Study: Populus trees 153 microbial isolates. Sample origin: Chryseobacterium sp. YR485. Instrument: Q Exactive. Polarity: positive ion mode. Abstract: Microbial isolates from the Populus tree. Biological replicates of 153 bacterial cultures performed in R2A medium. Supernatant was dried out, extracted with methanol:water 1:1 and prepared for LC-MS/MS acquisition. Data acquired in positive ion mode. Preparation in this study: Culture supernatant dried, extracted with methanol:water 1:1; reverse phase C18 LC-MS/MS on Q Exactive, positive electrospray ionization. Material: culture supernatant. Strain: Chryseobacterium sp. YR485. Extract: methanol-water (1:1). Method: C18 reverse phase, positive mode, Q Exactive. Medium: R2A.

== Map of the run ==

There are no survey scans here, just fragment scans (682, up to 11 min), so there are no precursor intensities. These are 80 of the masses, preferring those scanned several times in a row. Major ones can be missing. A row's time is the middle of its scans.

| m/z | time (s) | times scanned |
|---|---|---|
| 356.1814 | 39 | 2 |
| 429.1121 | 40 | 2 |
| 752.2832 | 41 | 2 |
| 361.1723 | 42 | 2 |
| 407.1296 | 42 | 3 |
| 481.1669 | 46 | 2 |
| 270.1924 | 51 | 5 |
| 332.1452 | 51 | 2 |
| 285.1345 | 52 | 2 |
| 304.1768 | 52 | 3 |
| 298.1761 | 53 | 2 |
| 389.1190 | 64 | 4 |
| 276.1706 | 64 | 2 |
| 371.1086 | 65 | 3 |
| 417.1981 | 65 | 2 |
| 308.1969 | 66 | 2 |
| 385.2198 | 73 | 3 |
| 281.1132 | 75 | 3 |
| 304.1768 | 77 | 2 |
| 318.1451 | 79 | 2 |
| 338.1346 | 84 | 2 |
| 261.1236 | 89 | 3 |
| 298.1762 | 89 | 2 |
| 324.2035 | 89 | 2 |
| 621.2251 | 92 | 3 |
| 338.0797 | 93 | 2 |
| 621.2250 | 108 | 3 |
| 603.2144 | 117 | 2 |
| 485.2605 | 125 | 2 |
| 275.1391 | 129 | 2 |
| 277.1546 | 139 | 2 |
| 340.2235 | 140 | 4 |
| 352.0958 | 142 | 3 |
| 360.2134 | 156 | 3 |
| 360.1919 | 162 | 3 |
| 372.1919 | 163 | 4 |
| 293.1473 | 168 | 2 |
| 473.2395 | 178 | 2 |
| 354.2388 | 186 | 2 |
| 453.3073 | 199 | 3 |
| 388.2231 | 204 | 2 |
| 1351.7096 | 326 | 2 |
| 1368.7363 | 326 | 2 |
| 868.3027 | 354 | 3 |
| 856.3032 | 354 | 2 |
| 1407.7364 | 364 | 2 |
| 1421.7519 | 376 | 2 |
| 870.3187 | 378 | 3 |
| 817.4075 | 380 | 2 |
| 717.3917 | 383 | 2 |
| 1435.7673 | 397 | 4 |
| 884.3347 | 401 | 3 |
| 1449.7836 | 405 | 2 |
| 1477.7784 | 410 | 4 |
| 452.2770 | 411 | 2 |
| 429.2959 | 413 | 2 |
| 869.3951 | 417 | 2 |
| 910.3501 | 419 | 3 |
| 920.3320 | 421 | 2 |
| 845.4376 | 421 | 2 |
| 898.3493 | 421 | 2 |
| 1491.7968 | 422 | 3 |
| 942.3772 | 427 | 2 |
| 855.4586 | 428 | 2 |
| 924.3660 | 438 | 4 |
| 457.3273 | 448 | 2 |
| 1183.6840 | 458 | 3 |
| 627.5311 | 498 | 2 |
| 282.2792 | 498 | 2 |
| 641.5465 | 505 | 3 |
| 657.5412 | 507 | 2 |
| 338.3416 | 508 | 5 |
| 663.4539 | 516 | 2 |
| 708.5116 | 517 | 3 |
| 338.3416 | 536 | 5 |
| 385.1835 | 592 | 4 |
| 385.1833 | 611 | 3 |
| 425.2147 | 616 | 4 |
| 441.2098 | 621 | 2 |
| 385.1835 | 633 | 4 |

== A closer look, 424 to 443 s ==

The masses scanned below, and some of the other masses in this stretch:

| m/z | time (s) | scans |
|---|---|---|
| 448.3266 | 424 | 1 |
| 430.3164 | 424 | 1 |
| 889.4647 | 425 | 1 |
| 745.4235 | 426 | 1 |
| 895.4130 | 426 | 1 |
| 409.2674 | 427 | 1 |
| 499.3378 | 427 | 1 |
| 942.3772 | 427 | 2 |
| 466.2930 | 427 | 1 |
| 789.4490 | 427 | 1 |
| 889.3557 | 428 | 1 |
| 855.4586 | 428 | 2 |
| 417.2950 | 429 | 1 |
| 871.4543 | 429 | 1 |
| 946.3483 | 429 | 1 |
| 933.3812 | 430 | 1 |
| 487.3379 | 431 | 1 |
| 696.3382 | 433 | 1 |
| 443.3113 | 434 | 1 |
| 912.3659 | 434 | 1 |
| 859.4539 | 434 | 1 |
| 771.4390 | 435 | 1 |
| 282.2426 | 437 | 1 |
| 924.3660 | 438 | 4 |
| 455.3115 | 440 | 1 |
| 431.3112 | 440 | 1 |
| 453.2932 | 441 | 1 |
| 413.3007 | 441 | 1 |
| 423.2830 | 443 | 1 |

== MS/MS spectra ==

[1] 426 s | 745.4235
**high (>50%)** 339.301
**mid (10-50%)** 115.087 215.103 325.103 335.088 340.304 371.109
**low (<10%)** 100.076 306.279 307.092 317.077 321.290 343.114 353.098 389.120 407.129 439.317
By mass alone: 115.087 C5H11N2O+. Tentative formulas, best first: C35H61N4O13+, score 0.19.

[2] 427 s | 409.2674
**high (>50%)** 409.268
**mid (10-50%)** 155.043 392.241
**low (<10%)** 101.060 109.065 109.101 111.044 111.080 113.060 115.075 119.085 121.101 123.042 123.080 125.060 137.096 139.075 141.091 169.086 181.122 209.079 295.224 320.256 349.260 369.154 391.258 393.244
Likely formula C20H38N2O5 ([M+Na]+, ion C20H38N2NaO5+). Confidence 0.98.
Peak assignments: 101.060: C5H9O2+; 109.065: C7H9O+; 109.101: C8H13+; 111.044: C6H7O2+; 111.080: C7H11O+; 113.060: C6H9O2+; 115.075: C6H11O2+; 119.085: C9H11+; 121.101: C9H13+; 123.042: C5H8NaO2+; 123.080: C8H11O+; 125.060: C7H9O2+; 137.096: C9H13O+; 139.075: C8H11O2+; 141.091: C8H13O2+; 155.043: C4H8N2NaO3+; 169.086: C9H13O3+; 320.256: C18H35NNaO2+ loss of C2H3NO3; 392.241: C20H35NNaO5+ loss of NH3; 409.268: precursor

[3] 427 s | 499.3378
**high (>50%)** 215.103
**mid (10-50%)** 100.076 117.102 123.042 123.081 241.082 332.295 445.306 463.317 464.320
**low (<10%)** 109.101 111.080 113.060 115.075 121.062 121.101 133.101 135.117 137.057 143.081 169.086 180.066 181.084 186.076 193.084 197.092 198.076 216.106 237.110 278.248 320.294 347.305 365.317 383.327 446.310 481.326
Likely formula C26H46N2O7 ([M+H]+, ion C26H47N2O7+). Confidence 0.92.
Peak assignments: 100.076: C5H10NO+; 109.101: C8H13+; 111.080: C7H11O+; 113.060: C6H9O2+; 115.075: C6H11O2+; 117.102: C5H13N2O+; 121.101: C9H13+; 123.081: C8H11O+; 135.117: C10H15+; 143.081: C6H11N2O2+; 180.066: C9H10NO3+; 186.076: C8H12NO4+; 197.092: C9H13N2O3+; 198.076: C9H12NO4+; 215.103: C9H15N2O4+; 241.082: C10H13N2O5+; 278.248: C18H32NO+; 320.294: C21H38NO+; 332.295: C22H38NO+; 347.305: C22H39N2O+; 365.317: C22H41N2O2+; 383.327: C22H43N2O3+; 445.306: C26H41N2O4+ loss of 3 H2O; 463.317: C26H43N2O5+ loss of 2 H2O; 481.326: C26H45N2O6+ loss of H2O

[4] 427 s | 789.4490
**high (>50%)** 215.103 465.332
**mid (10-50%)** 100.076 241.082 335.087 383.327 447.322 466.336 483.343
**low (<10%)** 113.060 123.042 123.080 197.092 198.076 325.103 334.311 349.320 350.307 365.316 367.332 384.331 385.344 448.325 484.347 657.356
By mass alone: 123.080 C8H11O+, 100.076 C5H10NO+.

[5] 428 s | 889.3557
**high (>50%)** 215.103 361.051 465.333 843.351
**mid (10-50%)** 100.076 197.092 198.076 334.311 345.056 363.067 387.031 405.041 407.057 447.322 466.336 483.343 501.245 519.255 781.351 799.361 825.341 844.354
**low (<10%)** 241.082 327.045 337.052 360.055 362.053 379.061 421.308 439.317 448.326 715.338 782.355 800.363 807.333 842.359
Losses from the precursor: CH2O2 to 843.351, CH2O2 + H2O to 825.341. By mass alone: 100.076 C5H10NO+.

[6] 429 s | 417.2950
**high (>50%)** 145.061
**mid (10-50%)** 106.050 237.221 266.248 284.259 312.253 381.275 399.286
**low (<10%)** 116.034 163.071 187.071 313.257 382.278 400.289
Likely formula C21H40N2O6 ([M+H]+, ion C21H41N2O6+). Confidence 0.98. Class: Carboxylic acids and derivatives.
Peak assignments: 106.050: C3H8NO3+; 116.034: C4H6NO3+; 145.061: C5H9N2O3+; 163.071: C5H11N2O4+; 187.071: C7H11N2O4+; 237.221: C16H29O+; 266.248: C17H32NO+; 284.259: C17H34NO2+; 312.253: C18H34NO3+; 381.275: C21H37N2O4+ loss of 2 H2O; 399.286: C21H39N2O5+ loss of H2O
Candidates for C21H40N2O6 [M+H]+, with the chance of each: CCCCCCCCCCCCCC(O)CC(=O)NCC(=O)NC(CO)C(=O)O (in silico): 15%; CC(C)CCCCCCCCCCC(O)CC(=O)NCC(=O)NC(CO)C(=O)O (in silico): 6%; something else: 79%

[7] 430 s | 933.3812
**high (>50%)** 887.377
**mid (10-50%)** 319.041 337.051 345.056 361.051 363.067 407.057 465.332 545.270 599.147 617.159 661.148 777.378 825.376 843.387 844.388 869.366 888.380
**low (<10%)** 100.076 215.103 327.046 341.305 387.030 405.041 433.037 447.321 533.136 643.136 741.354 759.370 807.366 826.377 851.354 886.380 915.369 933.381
Losses from the precursor: CH2O2 to 887.377, CH2O2 + H2O to 869.366.

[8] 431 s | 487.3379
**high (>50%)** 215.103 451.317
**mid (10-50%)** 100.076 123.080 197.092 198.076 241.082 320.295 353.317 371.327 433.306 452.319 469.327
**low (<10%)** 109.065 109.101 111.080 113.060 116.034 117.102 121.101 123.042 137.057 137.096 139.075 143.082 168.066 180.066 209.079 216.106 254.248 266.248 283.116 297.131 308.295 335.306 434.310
Likely formula C25H46N2O7 ([M+H]+, ion C25H47N2O7+). Confidence 0.85.
Peak assignments: 100.076: C5H10NO+; 109.065: C7H9O+; 109.101: C8H13+; 111.080: C7H11O+; 113.060: C6H9O2+; 116.034: C4H6NO3+; 117.102: C5H13N2O+; 121.101: C9H13+; 123.080: C8H11O+; 137.096: C9H13O+; 143.082: C6H11N2O2+; 168.066: C8H10NO3+; 180.066: C9H10NO3+; 197.092: C9H13N2O3+; 198.076: C9H12NO4+; 215.103: C9H15N2O4+; 241.082: C10H13N2O5+; 254.248: C16H32NO+; 266.248: C17H32NO+; 308.295: C20H38NO+; 320.295: C21H38NO+; 335.306: C21H39N2O+; 353.317: C21H41N2O2+; 371.327: C21H43N2O3+; 433.306: C25H41N2O4+ loss of 3 H2O; 451.317: C25H43N2O5+ loss of 2 H2O; 469.327: C25H45N2O6+ loss of H2O

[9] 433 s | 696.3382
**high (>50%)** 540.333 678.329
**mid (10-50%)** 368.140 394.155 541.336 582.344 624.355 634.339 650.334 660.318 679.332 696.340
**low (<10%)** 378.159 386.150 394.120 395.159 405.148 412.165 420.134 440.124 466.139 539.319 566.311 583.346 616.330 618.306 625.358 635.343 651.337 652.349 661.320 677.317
Losses from the precursor: H2O to 678.329, 2 H2O to 660.318, CH2O2 to 650.334.

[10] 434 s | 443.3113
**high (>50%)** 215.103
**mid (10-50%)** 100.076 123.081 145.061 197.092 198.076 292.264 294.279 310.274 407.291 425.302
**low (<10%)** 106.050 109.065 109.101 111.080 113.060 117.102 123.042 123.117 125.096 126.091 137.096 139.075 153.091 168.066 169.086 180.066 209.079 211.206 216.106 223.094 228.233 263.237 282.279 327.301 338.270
Likely formula C23H42N2O6 ([M+H]+, ion C23H43N2O6+). Confidence 0.90.
Peak assignments: 100.076: C5H10NO+; 106.050: C3H8NO3+; 109.065: C7H9O+; 109.101: C8H13+; 111.080: C7H11O+; 113.060: C6H9O2+; 117.102: C5H13N2O+; 123.081: C8H11O+; 123.117: C9H15+; 126.091: C7H12NO+; 137.096: C9H13O+; 145.061: C5H9N2O3+; 168.066: C8H10NO3+; 169.086: C9H13O3+; 180.066: C9H10NO3+; 197.092: C9H13N2O3+; 198.076: C9H12NO4+; 215.103: C9H15N2O4+; 228.233: C14H30NO+; 263.237: C18H31O+; 282.279: C18H36NO+; 292.264: C19H34NO+; 294.279: C19H36NO+; 310.274: C19H36NO2+; 327.301: C19H39N2O2+; 338.270: C20H36NO3+; 407.291: C23H39N2O4+ loss of 2 H2O; 425.302: C23H41N2O5+ loss of H2O

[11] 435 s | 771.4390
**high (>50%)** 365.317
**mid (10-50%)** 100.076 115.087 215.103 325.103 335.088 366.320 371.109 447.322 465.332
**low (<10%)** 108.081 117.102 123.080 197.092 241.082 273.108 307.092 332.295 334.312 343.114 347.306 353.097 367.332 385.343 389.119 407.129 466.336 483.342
By mass alone: 115.087 C5H11N2O+, 100.076 C5H10NO+.

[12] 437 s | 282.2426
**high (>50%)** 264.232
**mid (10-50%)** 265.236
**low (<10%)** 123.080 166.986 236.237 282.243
The ion is C17H32NO2+. Confidence 1.00.
Peak assignments: 123.080: C8H11O+; 236.237: C16H30N+ loss of CH2O2; 264.232: C17H30NO+ loss of H2O; 282.243: precursor

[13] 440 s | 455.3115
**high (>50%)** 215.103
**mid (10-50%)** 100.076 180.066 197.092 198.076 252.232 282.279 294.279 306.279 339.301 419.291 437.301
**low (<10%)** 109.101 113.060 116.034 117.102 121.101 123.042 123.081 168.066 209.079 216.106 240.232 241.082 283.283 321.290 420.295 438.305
Tentative composition C24H43N2O6+. Confidence 0.79.
Peak assignments: 100.076: C5H10NO+; 117.102: C5H13N2O+; 121.101: C9H13+; 123.081: C8H11O+; 168.066: C8H10NO3+; 180.066: C9H10NO3+; 197.092: C9H13N2O3+; 198.076: C9H12NO4+; 215.103: C9H15N2O4+; 252.232: C16H30NO+; 282.279: C18H36NO+; 294.279: C19H36NO+; 306.279: C20H36NO+; 321.290: C20H37N2O+; 339.301: C20H39N2O2+; 419.291: C24H39N2O4+ loss of 2 H2O; 437.301: C24H41N2O5+ loss of H2O

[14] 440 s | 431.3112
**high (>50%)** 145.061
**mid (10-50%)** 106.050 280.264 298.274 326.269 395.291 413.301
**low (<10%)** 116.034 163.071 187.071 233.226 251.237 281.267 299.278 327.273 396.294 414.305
Likely formula C22H42N2O6 ([M+H]+, ion C22H43N2O6+). Confidence 0.97. Class: Carboxylic acids and derivatives.
Peak assignments: 106.050: C3H8NO3+; 116.034: C4H6NO3+; 145.061: C5H9N2O3+; 163.071: C5H11N2O4+; 187.071: C7H11N2O4+; 233.226: C17H29+; 251.237: C17H31O+; 280.264: C18H34NO+; 298.274: C18H36NO2+; 326.269: C19H36NO3+; 395.291: C22H39N2O4+ loss of 2 H2O; 413.301: C22H41N2O5+ loss of H2O

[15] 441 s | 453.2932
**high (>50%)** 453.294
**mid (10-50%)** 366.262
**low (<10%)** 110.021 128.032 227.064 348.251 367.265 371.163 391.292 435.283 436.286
Appears at about the same time as scan 14, and the two masses fit one molecule, C22H42N2O6, as [M+H]+ there and [M+Na]+ here. The ion is then C22H42N2NaO6+.
Peak assignments: 110.021: C3H5NNaO2+; 128.032: C3H7NNaO3+; 227.064: C7H12N2NaO5+; 348.251: C19H35NNaO3+; 366.262: C19H37NNaO4+ loss of C3H5NO2; 391.292: C21H40N2NaO3+ loss of CH2O3; 435.283: C22H40N2NaO5+ loss of H2O; 453.294: precursor
Candidates for C22H42N2O6 [M+Na]+, with the chance of each: N-3-hydroxy-13-methyl-hexadecanoyl glycyl-serine, CC(C)CCCCCCCCCCCC(O)CC(=O)NCC(=O)NC(CO)C(=O)O: 25%; CCCCCCCCCCCCCCC(O)CC(=O)NCC(=O)NC(CO)C(=O)O (in silico): 6%; CCCC(C)CCCCCCCCCC(O)CC(=O)NCC(=O)NC(CO)C(=O)O: 4%; something else: 65%

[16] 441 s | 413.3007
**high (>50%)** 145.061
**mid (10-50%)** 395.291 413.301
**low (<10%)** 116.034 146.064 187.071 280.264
Elutes with scan 14, and the two masses fit one molecule, C22H42N2O6, as [M+H]+ there and [M+H-H2O]+ here. That would make the ion C22H41N2O5+.
Peak assignments: 116.034: C4H6NO3+; 145.061: C5H9N2O3+; 187.071: C7H11N2O4+; 280.264: C18H34NO+; 395.291: C22H39N2O4+ loss of H2O; 413.301: precursor

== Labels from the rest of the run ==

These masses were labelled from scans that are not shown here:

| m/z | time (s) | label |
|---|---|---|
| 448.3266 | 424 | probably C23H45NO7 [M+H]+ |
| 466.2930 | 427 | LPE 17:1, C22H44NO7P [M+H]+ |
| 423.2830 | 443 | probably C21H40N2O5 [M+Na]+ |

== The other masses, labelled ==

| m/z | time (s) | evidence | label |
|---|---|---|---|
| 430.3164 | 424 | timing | probably [M+H-H2O]+ of the molecule that gives 448.3266 (C23H45NO7) |
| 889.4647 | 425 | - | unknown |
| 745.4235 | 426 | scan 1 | unknown |
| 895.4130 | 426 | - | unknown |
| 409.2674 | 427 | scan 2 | probably C20H38N2O5 [M+Na]+ |
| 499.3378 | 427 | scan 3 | probably C26H46N2O7 [M+H]+ |
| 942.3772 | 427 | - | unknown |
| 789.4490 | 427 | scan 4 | unknown |
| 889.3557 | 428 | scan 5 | unknown |
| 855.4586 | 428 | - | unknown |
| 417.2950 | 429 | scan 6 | probably C21H40N2O6 [M+H]+ |
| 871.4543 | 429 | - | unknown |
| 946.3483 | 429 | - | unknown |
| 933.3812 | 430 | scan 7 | unknown |
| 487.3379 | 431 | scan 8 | probably C25H46N2O7 [M+H]+ |
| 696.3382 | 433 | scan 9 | unknown |
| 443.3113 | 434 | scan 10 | probably C23H42N2O6 [M+H]+ |
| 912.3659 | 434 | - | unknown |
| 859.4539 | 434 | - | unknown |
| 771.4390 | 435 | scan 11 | unknown |
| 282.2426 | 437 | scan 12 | C17H32NO2+ |
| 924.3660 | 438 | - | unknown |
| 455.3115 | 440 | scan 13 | tentatively C24H43N2O6+ |
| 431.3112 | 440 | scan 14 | probably C22H42N2O6 [M+H]+ |
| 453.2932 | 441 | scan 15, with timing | probably [M+Na]+ of the molecule that gives 431.3112 (C22H42N2O6) |
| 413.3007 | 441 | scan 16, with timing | probably [M+H-H2O]+ of the molecule that gives 431.3112 (C22H42N2O6) |

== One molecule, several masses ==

- At 424 s, 2 masses probably come from one molecule, C23H45NO7: 448.3266 [M+H]+ and 430.3164 [M+H-H2O]+.
- At 440 s, 3 masses probably come from one molecule, C22H42N2O6: 431.3112 [M+H]+, 453.2932 [M+Na]+ and 413.3007 [M+H-H2O]+.